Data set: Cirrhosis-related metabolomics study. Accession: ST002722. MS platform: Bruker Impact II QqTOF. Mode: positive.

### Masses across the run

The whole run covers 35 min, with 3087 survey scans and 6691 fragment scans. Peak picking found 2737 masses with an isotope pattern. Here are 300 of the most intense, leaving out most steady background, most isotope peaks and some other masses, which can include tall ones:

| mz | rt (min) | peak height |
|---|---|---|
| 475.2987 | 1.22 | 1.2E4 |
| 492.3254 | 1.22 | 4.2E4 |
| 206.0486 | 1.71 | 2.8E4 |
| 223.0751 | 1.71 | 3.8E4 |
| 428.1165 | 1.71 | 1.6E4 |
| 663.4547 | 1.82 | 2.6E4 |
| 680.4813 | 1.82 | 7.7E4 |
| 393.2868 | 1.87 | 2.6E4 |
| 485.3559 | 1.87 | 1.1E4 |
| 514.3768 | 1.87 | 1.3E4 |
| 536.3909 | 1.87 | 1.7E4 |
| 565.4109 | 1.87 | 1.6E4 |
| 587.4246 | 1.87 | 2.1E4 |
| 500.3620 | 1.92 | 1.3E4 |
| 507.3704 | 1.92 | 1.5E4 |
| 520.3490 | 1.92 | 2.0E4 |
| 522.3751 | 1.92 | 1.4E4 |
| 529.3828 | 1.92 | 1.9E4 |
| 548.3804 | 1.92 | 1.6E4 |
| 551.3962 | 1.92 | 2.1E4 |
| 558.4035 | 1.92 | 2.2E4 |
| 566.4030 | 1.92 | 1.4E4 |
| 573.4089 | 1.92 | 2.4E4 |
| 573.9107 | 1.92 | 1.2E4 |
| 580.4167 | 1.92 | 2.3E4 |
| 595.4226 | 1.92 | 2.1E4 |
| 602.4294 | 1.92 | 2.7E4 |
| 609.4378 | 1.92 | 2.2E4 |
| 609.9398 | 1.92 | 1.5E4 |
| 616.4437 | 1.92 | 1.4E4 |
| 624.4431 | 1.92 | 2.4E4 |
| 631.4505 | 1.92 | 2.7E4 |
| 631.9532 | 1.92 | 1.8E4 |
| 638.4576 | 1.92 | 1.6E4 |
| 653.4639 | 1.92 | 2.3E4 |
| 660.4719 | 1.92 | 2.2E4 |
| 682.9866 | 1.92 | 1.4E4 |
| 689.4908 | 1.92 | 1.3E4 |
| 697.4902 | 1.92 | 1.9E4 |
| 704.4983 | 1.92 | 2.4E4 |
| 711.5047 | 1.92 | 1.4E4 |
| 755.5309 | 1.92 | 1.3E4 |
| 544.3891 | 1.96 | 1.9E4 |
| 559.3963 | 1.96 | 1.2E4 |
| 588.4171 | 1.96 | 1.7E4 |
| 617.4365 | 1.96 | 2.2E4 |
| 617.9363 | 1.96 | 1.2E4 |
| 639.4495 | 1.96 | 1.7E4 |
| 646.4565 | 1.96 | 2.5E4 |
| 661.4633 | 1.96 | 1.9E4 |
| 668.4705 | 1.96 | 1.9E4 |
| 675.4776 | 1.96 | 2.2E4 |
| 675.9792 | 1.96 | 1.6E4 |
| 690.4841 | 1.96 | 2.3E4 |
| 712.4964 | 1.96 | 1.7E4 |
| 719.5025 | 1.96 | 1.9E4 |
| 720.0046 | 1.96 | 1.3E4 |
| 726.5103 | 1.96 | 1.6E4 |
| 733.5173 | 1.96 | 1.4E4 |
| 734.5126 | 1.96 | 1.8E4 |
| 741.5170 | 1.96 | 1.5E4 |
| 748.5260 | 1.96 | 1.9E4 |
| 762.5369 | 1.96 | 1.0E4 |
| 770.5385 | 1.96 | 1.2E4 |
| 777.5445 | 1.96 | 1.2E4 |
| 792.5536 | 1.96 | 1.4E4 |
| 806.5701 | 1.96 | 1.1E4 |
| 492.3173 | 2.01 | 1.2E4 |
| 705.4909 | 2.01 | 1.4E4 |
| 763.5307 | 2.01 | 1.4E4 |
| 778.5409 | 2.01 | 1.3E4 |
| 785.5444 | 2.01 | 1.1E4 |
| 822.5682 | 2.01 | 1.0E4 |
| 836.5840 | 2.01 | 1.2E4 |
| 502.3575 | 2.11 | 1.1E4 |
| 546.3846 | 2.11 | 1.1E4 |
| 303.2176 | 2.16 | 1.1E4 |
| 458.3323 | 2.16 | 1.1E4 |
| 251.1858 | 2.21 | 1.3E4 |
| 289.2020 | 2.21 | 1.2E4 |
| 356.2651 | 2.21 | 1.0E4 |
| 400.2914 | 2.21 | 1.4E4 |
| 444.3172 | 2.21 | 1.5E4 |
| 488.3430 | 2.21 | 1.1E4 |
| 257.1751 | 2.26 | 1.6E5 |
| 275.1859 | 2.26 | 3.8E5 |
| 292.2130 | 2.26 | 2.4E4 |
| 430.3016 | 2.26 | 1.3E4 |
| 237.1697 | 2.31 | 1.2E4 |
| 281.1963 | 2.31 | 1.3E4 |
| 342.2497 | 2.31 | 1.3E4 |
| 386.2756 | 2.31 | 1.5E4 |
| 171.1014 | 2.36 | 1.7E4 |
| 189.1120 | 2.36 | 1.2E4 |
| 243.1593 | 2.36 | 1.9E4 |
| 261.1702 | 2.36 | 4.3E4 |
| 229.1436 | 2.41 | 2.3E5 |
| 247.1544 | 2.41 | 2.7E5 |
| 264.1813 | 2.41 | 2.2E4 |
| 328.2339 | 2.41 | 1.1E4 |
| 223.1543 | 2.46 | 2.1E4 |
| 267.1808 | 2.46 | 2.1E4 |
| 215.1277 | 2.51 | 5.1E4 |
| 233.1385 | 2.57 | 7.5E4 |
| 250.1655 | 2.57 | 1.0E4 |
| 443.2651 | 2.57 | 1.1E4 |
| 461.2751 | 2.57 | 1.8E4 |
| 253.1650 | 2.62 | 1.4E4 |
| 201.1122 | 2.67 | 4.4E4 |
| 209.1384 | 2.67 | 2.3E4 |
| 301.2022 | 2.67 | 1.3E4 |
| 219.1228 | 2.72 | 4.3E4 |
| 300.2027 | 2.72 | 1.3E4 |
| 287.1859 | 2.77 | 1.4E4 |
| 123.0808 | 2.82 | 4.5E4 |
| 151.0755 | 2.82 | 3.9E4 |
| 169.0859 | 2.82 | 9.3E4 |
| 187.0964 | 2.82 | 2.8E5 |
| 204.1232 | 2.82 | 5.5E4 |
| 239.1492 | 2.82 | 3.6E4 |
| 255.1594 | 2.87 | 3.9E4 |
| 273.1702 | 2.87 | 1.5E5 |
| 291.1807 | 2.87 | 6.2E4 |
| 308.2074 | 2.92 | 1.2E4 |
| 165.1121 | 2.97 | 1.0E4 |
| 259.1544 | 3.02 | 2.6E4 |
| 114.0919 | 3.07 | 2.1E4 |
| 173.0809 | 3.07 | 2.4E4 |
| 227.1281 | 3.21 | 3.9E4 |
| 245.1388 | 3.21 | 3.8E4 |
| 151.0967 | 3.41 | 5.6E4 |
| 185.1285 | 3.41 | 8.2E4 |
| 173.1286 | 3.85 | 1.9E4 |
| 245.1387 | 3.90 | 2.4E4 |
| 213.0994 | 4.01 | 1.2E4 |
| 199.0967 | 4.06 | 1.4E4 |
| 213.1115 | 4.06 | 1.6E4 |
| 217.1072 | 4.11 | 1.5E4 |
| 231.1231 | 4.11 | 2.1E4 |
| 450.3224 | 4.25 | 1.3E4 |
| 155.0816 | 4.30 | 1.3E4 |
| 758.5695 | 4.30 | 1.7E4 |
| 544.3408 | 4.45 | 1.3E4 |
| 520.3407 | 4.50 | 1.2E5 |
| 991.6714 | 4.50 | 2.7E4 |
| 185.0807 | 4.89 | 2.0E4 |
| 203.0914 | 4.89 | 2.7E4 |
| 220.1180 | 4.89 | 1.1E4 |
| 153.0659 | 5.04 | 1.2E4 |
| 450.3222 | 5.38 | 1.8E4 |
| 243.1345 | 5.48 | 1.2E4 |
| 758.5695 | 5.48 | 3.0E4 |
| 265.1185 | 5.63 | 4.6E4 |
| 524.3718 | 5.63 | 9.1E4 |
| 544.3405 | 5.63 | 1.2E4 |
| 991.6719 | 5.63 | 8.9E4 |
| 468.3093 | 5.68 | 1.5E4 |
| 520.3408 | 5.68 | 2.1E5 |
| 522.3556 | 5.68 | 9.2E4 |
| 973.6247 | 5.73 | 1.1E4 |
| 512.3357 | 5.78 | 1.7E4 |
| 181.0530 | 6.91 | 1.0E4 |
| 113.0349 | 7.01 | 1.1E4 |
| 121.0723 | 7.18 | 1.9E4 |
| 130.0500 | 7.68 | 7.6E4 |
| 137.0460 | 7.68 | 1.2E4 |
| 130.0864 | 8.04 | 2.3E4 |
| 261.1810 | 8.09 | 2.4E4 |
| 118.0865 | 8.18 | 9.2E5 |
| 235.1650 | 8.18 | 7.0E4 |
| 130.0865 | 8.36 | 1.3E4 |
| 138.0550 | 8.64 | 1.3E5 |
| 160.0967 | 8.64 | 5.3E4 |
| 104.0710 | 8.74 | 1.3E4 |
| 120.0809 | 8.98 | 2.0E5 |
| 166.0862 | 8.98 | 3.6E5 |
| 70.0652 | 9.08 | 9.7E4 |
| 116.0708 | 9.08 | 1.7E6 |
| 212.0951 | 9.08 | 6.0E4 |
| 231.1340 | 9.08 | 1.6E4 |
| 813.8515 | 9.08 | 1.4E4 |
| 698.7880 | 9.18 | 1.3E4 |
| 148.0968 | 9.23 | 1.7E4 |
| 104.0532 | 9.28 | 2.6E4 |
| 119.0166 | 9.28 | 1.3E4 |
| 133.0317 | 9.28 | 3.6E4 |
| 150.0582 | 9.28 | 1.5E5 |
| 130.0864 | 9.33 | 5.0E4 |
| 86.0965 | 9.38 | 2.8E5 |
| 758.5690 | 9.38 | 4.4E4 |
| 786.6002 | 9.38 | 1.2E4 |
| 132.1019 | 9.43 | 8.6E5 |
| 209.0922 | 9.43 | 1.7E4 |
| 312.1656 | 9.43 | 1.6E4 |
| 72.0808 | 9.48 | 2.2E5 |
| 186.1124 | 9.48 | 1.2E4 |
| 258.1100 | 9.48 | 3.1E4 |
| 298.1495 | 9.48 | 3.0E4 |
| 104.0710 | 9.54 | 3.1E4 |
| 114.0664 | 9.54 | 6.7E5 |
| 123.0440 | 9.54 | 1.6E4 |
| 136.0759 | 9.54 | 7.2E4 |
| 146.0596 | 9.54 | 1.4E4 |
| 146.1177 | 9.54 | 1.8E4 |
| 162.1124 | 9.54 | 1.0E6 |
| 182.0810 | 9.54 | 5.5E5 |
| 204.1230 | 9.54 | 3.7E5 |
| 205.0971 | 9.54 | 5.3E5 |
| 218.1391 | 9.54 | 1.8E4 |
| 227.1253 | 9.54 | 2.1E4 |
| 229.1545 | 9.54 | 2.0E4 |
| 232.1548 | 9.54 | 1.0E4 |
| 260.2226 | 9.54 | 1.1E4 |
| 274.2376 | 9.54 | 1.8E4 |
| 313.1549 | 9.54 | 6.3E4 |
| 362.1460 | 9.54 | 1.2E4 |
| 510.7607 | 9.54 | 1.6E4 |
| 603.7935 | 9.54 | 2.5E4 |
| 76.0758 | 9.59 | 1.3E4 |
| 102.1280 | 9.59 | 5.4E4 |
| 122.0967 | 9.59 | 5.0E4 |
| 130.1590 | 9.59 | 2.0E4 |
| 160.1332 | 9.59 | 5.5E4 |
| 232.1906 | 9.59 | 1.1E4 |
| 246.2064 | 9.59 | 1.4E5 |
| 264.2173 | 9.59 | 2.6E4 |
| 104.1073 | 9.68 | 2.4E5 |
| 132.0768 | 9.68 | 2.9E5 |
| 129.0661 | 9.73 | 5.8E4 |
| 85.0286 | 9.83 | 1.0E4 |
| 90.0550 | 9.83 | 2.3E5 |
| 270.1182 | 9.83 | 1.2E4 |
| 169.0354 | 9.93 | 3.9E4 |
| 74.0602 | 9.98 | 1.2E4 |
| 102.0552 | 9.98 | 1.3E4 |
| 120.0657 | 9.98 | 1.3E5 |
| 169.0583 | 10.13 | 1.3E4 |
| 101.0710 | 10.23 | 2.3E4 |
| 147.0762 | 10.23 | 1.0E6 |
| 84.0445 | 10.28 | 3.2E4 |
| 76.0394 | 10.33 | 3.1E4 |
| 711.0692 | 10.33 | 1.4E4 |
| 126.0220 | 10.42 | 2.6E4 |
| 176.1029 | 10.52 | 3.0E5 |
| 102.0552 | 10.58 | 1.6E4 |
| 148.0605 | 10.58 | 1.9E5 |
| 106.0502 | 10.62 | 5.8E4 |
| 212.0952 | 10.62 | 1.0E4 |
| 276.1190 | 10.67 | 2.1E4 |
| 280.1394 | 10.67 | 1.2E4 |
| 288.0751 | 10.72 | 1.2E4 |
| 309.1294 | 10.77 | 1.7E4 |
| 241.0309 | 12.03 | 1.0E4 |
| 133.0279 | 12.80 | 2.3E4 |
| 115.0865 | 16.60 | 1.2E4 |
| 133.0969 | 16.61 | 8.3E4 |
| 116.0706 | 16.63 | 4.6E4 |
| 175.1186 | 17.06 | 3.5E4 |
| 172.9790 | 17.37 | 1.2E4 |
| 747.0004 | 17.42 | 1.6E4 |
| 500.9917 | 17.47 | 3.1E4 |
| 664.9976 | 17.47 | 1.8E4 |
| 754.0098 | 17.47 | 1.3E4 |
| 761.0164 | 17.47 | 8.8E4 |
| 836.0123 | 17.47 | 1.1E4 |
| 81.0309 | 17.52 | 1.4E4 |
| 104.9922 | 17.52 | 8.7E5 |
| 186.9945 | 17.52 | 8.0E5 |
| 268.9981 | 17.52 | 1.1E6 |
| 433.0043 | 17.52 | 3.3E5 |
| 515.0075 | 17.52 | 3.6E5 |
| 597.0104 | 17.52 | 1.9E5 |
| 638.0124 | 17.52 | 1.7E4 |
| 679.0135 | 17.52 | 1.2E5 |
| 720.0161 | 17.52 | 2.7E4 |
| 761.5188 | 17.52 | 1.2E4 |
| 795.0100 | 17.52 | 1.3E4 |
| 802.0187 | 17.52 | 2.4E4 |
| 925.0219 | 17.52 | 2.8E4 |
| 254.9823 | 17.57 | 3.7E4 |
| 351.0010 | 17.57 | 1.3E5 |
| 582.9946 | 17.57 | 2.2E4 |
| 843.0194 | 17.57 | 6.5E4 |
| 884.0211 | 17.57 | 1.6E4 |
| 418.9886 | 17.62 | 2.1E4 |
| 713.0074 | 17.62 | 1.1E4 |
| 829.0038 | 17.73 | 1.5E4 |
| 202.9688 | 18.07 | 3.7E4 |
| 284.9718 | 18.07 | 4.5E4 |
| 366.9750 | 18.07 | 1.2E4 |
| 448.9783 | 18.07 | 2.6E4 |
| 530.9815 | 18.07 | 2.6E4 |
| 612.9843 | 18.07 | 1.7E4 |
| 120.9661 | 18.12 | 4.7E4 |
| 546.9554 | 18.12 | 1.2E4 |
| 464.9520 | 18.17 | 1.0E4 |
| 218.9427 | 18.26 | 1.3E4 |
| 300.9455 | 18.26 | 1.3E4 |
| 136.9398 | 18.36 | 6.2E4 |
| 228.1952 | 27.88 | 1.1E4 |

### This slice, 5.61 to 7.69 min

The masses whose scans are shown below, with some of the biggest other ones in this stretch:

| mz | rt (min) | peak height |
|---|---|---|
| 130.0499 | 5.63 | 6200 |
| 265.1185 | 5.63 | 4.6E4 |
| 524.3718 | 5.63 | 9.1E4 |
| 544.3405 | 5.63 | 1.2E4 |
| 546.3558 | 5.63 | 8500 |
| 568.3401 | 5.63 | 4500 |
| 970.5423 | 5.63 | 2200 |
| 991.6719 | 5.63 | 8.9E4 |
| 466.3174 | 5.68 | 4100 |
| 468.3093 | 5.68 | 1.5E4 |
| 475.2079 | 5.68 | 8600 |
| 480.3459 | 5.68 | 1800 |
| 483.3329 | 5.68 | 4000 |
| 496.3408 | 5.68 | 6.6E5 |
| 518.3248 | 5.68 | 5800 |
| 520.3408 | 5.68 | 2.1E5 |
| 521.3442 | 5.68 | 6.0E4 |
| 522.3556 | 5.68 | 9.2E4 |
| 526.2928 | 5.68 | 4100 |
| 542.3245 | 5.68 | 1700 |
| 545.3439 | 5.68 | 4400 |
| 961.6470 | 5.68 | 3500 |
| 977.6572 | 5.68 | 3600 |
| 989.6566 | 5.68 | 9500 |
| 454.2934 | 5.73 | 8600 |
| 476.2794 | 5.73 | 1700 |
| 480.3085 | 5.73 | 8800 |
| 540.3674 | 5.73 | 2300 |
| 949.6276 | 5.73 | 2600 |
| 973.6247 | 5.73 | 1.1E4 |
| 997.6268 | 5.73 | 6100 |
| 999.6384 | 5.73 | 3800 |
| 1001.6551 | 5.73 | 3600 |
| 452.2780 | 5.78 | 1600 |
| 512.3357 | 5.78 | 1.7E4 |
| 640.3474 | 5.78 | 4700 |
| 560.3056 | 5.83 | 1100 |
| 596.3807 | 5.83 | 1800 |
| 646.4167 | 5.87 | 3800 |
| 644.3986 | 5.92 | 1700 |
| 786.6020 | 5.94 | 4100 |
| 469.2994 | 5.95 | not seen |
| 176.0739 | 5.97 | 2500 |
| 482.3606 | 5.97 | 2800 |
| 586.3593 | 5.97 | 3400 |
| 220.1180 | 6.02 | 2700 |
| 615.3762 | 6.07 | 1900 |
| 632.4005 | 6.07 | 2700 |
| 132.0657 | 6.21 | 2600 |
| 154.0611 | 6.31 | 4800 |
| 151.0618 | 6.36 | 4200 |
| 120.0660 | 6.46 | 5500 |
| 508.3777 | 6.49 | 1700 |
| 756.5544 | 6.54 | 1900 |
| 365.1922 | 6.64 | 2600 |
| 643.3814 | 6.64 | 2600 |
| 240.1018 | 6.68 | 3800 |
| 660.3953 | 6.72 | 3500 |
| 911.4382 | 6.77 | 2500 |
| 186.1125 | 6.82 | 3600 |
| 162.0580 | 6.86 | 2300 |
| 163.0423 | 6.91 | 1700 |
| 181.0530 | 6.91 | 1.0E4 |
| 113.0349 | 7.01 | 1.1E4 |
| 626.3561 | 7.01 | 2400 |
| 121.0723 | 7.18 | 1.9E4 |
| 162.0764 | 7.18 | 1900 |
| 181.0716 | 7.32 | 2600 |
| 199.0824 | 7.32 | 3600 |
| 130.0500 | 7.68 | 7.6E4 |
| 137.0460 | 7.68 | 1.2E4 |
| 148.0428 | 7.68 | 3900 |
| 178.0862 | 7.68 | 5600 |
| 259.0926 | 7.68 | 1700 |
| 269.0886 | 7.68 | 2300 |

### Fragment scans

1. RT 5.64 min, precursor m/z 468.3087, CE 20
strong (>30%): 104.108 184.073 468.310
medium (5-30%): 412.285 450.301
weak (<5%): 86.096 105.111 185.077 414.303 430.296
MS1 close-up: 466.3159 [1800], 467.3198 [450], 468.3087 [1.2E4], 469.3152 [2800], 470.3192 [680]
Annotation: LPC 14:0, C22H46NO7P, [M+H]+; lysophosphatidylcholine by its class-specific fragments.
Annotated peaks: 86.096 C5H12N+; 104.108 C5H14NO+; 184.073 C5H15NO4P+; 412.285 C19H43NO6P+ loss of C3H4O; 430.296 C19H45NO7P+ loss of C3H2; 450.301 C22H45NO6P+ loss of H2O; 468.310 C22H47NO7P+ precursor

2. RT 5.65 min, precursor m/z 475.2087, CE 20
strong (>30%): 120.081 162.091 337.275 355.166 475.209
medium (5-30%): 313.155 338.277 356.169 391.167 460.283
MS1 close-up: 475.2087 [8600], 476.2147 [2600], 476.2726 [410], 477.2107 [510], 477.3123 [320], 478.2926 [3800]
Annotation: Precursor loses C6H10O5 to 313.155. By mass alone: 120.081 C8H10N+. Formula: undetermined. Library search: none.

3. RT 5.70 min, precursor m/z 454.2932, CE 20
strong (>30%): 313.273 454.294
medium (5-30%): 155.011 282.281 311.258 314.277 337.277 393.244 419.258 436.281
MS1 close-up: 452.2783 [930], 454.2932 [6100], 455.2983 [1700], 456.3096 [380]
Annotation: lysophosphatidylethanolamine; LPE 16:0; C21H44NO7P; [M+H]+.
Annotated peaks: 155.011 C3H8O5P+; 282.281 C18H36NO+; 311.258 C19H35O3+; 313.273 C19H37O3+; 393.244 C19H38O6P+ loss of C2H7NO; 419.258 C21H40O6P+ loss of H2O + NH3; 436.281 C21H43NO6P+ loss of H2O; 454.294 C21H45NO7P+ precursor

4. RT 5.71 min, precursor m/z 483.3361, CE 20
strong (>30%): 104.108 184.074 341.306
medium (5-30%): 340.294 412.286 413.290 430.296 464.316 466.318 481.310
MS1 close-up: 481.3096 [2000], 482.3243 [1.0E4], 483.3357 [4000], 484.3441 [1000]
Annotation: By mass alone: 104.108 C5H14NO+. Formula: undetermined. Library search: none.

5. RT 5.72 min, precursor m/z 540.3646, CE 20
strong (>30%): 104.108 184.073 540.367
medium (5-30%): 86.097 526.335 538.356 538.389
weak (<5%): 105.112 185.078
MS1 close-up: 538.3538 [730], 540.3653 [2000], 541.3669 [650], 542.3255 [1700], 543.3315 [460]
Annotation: Ion C26H55NO8P+, likely [M+H]+ of C26H54NO8P; structure open. Estimated probability 0.90. Likely class: Glycerophospholipids.
Annotated peaks: 86.097 C5H12N+; 104.108 C5H14NO+; 184.073 C5H15NO4P+; 540.367 C26H55NO8P+ precursor

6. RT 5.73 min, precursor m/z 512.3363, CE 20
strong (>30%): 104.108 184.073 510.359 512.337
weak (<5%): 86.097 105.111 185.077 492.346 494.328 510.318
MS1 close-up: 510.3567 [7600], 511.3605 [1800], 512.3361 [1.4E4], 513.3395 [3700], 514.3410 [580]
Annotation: Tentatively the lipid LPC 16:0;O (C24H50NO8P, [M+H]+). Estimated probability 0.94.
Annotated peaks: 86.097 C5H12N+; 104.108 C5H14NO+; 184.073 C5H15NO4P+; 494.328 C24H49NO7P+ loss of H2O; 512.337 C24H51NO8P+ precursor

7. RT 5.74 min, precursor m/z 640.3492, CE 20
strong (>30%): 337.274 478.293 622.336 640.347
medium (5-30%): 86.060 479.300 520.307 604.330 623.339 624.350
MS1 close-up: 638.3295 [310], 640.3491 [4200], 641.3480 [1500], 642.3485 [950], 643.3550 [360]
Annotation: Precursor loses 2 H2O to 604.330. By mass alone: 86.060 C4H8NO+. Formula: undetermined. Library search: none.

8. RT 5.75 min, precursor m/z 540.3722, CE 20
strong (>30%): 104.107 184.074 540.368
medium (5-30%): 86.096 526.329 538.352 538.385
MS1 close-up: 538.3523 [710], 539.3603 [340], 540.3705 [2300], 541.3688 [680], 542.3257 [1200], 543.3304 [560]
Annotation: By mass alone: 104.107 C5H14NO+, 86.096 C5H12N+. Formula: undetermined. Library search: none.

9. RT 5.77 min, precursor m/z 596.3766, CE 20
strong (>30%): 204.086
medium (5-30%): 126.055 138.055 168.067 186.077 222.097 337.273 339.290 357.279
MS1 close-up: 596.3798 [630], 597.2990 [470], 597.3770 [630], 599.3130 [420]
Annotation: Formula: undetermined. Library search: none.

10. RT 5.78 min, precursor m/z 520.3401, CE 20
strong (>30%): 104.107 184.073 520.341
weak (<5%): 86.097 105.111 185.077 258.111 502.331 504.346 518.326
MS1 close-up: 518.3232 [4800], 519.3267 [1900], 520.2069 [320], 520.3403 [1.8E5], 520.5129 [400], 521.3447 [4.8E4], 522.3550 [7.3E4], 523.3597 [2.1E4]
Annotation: [M+H]+ of LPC 18:2, C26H50NO7P (rule-based lipid annotation).
Annotated peaks: 104.107 C5H14NO+; 184.073 C5H15NO4P+; 520.341 C26H51NO7P+ precursor

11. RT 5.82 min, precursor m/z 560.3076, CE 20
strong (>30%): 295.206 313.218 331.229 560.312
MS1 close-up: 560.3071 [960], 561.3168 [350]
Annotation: Ion C27H46NO11+, likely [M+NH4]+ of C27H42O11; structure open. Estimated probability 0.93.
Annotated peaks: 295.206 C21H27O+; 331.229 C21H31O3+; 560.312 C27H46NO11+ precursor

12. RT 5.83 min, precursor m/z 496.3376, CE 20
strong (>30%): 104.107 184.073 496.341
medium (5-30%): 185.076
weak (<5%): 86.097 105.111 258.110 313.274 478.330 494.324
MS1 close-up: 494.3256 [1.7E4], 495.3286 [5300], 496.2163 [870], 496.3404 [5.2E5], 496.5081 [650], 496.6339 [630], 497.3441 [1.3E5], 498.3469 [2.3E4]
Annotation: Lipid: LPC 16:0 (C24H50NO7P, [M+H]+).
Annotated peaks: 104.107 C5H14NO+; 184.073 C5H15NO4P+; 478.330 C24H49NO6P+ loss of H2O; 496.341 C24H51NO7P+ precursor

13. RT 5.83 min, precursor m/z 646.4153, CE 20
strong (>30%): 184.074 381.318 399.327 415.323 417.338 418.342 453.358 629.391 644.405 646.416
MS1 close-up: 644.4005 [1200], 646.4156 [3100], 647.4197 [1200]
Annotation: Precursor loses NH3 to 629.391. Formula: undetermined. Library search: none.

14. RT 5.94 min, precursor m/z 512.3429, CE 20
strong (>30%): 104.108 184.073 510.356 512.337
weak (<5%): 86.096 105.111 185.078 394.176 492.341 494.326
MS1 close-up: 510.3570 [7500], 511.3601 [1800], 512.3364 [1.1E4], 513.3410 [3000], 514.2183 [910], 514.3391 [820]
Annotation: By mass alone: 104.108 C5H14NO+, 86.096 C5H12N+. Formula: undetermined. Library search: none.

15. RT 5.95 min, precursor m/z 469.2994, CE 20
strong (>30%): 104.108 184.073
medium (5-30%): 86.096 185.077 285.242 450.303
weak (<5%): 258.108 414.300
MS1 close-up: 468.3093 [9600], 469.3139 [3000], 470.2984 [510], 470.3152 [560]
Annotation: By mass alone: 104.108 C5H14NO+, 86.096 C5H12N+. Formula: undetermined. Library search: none.

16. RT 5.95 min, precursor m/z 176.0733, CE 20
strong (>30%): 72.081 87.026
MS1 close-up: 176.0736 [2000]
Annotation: Ion C7H14NO2S+, likely [M+H]+ of C7H13NO2S; structure open. Estimated probability 0.99. Likely class: Carboxylic acids and derivatives.
Annotated peaks: 72.081 C4H10N+; 87.026 C4H7S+ loss of C3H7NO2
Ranked candidates for C7H13NO2S [M+H]+: 2,5,5-trimethylthiazolidine-4-carboxylic acid, CC1NC(C(=O)O)C(C)(C)S1 0.11; 2-propyl-1,3-thiazolidine-4-carboxylic acid, CCCC1NC(C(=O)O)CS1 0.06; 5,6-dimethylthiomorpholine-3-carboxylic acid, CC1NC(C(=O)O)CSC1C 0.04; something else 0.79

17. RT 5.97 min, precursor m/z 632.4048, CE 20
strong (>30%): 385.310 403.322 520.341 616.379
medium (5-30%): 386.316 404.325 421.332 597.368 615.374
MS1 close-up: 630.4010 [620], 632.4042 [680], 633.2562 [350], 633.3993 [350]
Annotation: Ion formula probably C32H58NO11+. This ion alone may not settle the call. Estimated probability 0.75.
Annotated peaks: 386.316 C26H42O2+•; 403.322 C26H43O3+; 421.332 C26H45O4+; 520.341 C30H48O7+•; 597.368 C32H53O10+ loss of H2O + NH3; 615.374 C32H55O11+ loss of NH3; 616.379 C32H56O11+•

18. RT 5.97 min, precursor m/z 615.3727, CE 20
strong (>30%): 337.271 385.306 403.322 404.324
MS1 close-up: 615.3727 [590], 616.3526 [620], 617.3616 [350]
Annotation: Elutes with scan 17, which has this ion among its fragments, so it may be a piece broken off in the ion source. From this scan alone: Composition C32H55O11+; not identified further. This scan alone may not settle the call.

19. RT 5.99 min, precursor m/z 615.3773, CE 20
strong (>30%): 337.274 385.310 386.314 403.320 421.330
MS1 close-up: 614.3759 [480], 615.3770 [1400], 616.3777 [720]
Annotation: Elutes with scan 17, whose fragments include this mass, so it may be a piece formed before the scan. From this scan alone: Ion C32H55O11+, likely [M+H]+ of C32H54O11; structure open. Estimated probability 0.87. Likely class: Steroids and steroid derivatives. This scan alone may not settle the call.
Annotated peaks: 337.274 C21H37O3+; 385.310 C26H41O2+; 403.320 C26H43O3+; 421.330 C26H45O4+

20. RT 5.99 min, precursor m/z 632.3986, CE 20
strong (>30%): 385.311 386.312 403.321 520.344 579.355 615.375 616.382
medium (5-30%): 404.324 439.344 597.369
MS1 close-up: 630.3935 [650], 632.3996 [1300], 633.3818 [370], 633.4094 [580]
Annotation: Elutes with scan 19, and together they fit one molecule, C32H54O11, as [M+H]+ there and [M+NH4]+ here. The ion is then C32H58NO11+.
Annotated peaks: 403.321 C26H43O3+; 439.344 C26H47O5+; 520.344 C30H48O7+•; 579.355 C32H51O9+ loss of 2 H2O + NH3; 597.369 C32H53O10+ loss of H2O + NH3; 615.375 C32H55O11+ loss of NH3; 616.382 C32H56O11+•

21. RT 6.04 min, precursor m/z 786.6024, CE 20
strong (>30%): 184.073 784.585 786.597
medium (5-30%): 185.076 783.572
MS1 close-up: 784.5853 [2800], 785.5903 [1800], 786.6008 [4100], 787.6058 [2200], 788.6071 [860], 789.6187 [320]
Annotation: Composition C44H85NO8P+; not identified further. Estimated probability 1.00.
Annotated peaks: 184.073 C5H15NO4P+; 786.597 C44H85NO8P+ precursor

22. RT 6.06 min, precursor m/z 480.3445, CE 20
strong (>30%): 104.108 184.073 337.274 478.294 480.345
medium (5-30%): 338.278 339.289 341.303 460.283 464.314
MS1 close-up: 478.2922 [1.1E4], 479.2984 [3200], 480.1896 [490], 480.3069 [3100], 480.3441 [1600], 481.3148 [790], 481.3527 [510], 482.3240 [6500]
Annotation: Likely the lipid LPC O-16:1 (C24H50NO6P, [M+H]+). Estimated probability 0.88. The spectrum may be mixed.
Annotated peaks: 104.108 C5H14NO+; 184.073 C5H15NO4P+; 337.274 C21H37O3+; 339.289 C21H39O3+; 464.314 C23H47NO6P+ loss of CH4; 480.345 C24H51NO6P+ precursor

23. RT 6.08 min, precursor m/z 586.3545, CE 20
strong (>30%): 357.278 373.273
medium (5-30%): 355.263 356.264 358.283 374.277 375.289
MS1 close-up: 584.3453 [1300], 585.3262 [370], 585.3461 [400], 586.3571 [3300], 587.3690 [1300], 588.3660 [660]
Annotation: Ion C30H52NO10+, likely [M+NH4]+ of C30H48O10; structure open. Estimated probability 0.74. Likely class: Steroids and steroid derivatives.
Annotated peaks: 357.278 C24H37O2+; 373.273 C24H37O3+; 375.289 C24H39O3+
Ranked candidates for C30H48O10 [M+NH4]+: CC(CCC(=O)O)C1CCC2C3C(O)CC4CC(OC5OC(C(=O)O)C(O)C(O)C5O)CCC4(C)C3CCC12C 0.18; hyodeoxycholate 6-O-(beta-glucuronate), CC(CCC(=O)O)C1CCC2C3CC(OC4OC(C(=O)O)C(O)C(O)C4O)C4CC(O)CCC4(C)C3CCC12C 0.14; chenodeoxycholoyl-24-O-(beta-glucuronate), CC(CCC(=O)OC1OC(C(=O)O)C(O)C(O)C1O)C1CCC2C3C(O)CC4CC(O)CCC4(C)C3CCC12C 0.11; deoxycholic acid 3-glucuronide, CC(CCC(=O)O)C1CCC2C3CCC4CC(OC5OC(C(=O)O)C(O)C(O)C5O)CCC4(C)C3CC(O)C12C 0.09; something else 0.48

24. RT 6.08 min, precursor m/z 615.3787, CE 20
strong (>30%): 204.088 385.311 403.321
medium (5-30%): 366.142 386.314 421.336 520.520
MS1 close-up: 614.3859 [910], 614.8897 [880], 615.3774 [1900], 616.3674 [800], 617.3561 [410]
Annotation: Appears at about the same time as scan 17, whose fragments include this mass, so it may be a piece broken off in the ion source. From this scan alone: Ion C32H55O11+, likely [M+H]+ of C32H54O11; structure open. Estimated probability 0.80. Likely class: Steroids and steroid derivatives. This scan alone may not settle the call.
Annotated peaks: 385.311 C26H41O2+; 403.321 C26H43O3+; 421.336 C26H45O4+

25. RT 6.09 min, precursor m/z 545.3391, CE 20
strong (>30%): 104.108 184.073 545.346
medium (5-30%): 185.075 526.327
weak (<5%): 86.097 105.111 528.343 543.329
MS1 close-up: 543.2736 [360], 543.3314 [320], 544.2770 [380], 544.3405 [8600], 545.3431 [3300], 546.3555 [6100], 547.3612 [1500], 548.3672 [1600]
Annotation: Tentatively the lipid LPC 20:4 (C28H50NO7P, [M+H]+). What was isolated is the M+1 isotope of that ion. Estimated probability 0.62.

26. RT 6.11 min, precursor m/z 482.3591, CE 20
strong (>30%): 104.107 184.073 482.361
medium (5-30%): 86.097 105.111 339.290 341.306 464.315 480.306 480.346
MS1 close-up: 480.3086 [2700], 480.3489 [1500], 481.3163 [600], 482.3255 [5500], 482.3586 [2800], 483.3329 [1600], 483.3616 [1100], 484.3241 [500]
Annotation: Likely the lipid LPC O-16:0 (C24H52NO6P, [M+H]+). Estimated probability 0.80. The spectrum may be mixed.
Annotated peaks: 86.097 C5H12N+; 104.107 C5H14NO+; 184.073 C5H15NO4P+; 339.290 C21H39O3+; 341.306 C21H41O3+; 482.361 C24H53NO6P+ precursor

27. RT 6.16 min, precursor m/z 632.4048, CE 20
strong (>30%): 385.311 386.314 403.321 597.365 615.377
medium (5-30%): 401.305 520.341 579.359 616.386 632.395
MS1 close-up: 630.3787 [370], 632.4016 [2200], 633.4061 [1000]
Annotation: Comes out with scan 19, and together they fit one molecule, C32H54O11, as [M+H]+ there and [M+NH4]+ here. Without that clue: Precursor loses NH3 to 615.377. Tentative formulas, best first: C36H55N3NaO5+, score 0.11. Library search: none.

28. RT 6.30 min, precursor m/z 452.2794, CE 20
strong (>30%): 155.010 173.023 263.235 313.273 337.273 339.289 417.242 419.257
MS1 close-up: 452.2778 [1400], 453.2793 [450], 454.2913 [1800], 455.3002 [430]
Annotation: Ion formula probably C21H43NO7P+. Estimated probability 0.73.
Annotated peaks: 155.010 C3H8O5P+; 313.273 C19H37O3+; 417.242 C21H38O6P+ loss of H2O + NH3

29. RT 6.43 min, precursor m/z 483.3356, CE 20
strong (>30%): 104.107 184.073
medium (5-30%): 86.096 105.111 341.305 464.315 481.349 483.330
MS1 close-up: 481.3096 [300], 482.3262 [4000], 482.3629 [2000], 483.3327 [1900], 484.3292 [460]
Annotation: By mass alone: 104.107 C5H14NO+, 86.096 C5H12N+. Formula: undetermined. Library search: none.

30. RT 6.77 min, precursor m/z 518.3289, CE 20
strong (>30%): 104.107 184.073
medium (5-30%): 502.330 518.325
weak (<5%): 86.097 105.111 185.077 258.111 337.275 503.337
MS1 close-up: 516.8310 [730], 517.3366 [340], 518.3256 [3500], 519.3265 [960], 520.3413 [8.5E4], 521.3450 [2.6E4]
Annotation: This mass peaks at the same time as that of scan 12, and together they fit one molecule, C24H50NO7P, as [M+H]+ there and [M+Na]+ here. Going by this scan only: Ion C26H49NO7P+, likely [M+H]+ of C26H48NO7P; structure open. Estimated probability 0.89. Likely class: Glycerophospholipids.
Annotated peaks: 86.097 C5H12N+; 104.107 C5H14NO+; 184.073 C5H15NO4P+; 518.325 C26H49NO7P+ precursor

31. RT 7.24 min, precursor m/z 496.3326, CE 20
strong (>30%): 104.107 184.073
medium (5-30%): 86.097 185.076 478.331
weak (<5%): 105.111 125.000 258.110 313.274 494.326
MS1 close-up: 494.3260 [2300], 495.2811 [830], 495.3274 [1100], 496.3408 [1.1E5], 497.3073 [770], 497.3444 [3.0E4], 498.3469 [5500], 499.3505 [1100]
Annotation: By mass alone: 104.107 C5H14NO+, 86.097 C5H12N+. Formula: undetermined. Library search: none.

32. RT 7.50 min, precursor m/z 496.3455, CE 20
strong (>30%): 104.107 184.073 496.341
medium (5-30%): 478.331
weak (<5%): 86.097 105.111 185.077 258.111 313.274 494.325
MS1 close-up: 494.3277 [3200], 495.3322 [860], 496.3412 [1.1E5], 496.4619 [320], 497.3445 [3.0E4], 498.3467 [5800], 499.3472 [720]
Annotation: By mass alone: 104.107 C5H14NO+. Tentative formulas, best first: C31H46NO4+, score 0.45. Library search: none.

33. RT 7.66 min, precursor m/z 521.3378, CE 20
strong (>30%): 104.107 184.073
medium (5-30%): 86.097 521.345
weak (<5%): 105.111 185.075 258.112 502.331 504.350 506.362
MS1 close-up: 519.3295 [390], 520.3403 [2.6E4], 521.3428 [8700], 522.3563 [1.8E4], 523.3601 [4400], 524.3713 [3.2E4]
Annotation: By mass alone: 104.107 C5H14NO+, 86.097 C5H12N+. Formula: undetermined. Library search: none.

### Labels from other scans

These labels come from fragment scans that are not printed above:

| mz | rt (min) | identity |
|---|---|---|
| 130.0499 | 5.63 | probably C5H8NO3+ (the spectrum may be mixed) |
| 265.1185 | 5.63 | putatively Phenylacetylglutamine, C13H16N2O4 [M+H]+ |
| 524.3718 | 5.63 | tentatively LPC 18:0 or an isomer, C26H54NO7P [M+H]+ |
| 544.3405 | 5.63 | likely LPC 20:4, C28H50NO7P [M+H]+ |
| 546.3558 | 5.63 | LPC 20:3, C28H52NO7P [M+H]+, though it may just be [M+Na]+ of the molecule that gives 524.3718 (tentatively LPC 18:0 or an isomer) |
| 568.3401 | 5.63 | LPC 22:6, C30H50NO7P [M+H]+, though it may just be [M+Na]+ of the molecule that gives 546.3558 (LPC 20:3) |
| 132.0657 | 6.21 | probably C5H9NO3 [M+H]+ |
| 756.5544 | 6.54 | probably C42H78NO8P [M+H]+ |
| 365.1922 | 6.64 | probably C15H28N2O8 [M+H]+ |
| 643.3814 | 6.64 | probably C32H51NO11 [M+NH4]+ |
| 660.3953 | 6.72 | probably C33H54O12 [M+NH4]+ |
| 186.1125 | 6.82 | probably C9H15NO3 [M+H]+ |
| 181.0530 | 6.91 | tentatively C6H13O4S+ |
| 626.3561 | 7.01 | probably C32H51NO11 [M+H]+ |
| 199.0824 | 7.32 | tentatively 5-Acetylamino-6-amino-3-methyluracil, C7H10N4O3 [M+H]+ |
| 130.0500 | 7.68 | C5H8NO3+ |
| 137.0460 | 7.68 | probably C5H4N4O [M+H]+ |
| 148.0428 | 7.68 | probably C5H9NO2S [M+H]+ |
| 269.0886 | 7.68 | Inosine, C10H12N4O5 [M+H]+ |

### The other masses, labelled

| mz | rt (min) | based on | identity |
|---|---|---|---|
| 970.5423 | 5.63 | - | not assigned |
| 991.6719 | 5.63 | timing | probably [2M+H]+ of the molecule that gives 496.3408 (LPC 16:0) |
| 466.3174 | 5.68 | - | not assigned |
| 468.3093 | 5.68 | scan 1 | LPC 14:0, C22H46NO7P [M+H]+ |
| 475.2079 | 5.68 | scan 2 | not assigned |
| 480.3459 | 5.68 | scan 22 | likely LPC O-16:1, C24H50NO6P [M+H]+ (the spectrum may be mixed) |
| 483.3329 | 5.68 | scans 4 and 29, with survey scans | probably an isotope peak of 482.3251 |
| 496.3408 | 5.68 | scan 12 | LPC 16:0, C24H50NO7P [M+H]+ |
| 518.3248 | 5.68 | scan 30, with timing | probably C26H48NO7P [M+H]+, though it may just be [M+Na]+ of the molecule that gives 496.3408 (LPC 16:0) |
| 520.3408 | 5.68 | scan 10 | LPC 18:2, C26H50NO7P [M+H]+ |
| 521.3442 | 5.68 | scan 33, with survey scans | probably an isotope peak of 520.3408 |
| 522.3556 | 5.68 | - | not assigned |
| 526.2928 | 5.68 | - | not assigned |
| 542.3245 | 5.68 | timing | probably [M+Na]+ of the molecule that gives 520.3408 (LPC 18:2) |
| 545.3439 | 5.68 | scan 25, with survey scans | probably an isotope peak of 544.3405 |
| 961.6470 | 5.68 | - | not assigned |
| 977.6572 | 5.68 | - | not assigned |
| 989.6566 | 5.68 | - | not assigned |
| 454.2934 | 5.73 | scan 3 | LPE 16:0, C21H44NO7P [M+H]+ |
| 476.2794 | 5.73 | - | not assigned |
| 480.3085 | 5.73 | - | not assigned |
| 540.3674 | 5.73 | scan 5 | probably C26H54NO8P [M+H]+ |
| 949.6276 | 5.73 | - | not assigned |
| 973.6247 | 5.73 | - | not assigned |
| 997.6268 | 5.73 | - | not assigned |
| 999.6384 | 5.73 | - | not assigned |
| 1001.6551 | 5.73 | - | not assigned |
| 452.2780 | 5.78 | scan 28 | tentatively C21H43NO7P+ |
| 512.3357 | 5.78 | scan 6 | tentatively LPC 16:0;O, C24H50NO8P [M+H]+ |
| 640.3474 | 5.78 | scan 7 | not assigned |
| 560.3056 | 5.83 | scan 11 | probably C27H42O11 [M+NH4]+ |
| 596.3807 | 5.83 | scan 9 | not assigned |
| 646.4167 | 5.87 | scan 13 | not assigned |
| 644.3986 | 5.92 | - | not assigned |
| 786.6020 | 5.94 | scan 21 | C44H85NO8P+ |
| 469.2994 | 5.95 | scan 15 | not assigned |
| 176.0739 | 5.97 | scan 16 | probably C7H13NO2S [M+H]+ |
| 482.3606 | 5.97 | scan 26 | likely LPC O-16:0, C24H52NO6P [M+H]+ (the spectrum may be mixed) |
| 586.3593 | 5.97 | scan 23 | probably C30H48O10 [M+NH4]+ |
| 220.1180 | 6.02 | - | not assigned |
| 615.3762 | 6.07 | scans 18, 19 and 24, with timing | probably [M+H]+ of the molecule that gives 632.4005 (C32H54O11) |
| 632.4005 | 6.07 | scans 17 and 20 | probably C32H54O11 [M+NH4]+ |
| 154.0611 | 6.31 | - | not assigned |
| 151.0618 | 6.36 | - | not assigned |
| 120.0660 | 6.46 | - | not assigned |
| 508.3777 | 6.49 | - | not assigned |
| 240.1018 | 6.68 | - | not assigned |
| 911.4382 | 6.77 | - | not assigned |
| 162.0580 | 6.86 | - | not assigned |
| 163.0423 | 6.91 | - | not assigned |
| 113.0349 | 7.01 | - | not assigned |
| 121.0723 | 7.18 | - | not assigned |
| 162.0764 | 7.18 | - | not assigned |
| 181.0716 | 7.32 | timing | probably [M+H-H2O]+ of the molecule that gives 199.0824 (tentatively 5-Acetylamino-6-amino-3-methyluracil) |
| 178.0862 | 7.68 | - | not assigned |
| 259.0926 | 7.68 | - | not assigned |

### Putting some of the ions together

- At 5.68 min, 2 masses probably come from one molecule, LPC 16:0 (C24H50NO7P): 496.3408 [M+H]+ and 991.6719 [2M+H]+.
- At 5.68 min, 2 masses probably come from one molecule, LPC 18:2 (C26H50NO7P): 520.3408 [M+H]+ and 542.3245 [M+Na]+.
- At 6.07 min, 2 masses probably come from one molecule, C32H54O11: 632.4005 [M+NH4]+ and 615.3762 [M+H]+.
- At 7.32 min, 2 masses probably come from one molecule, tentatively 5-Acetylamino-6-amino-3-methyluracil (C7H10N4O3): 199.0824 [M+H]+ and 181.0716 [M+H-H2O]+.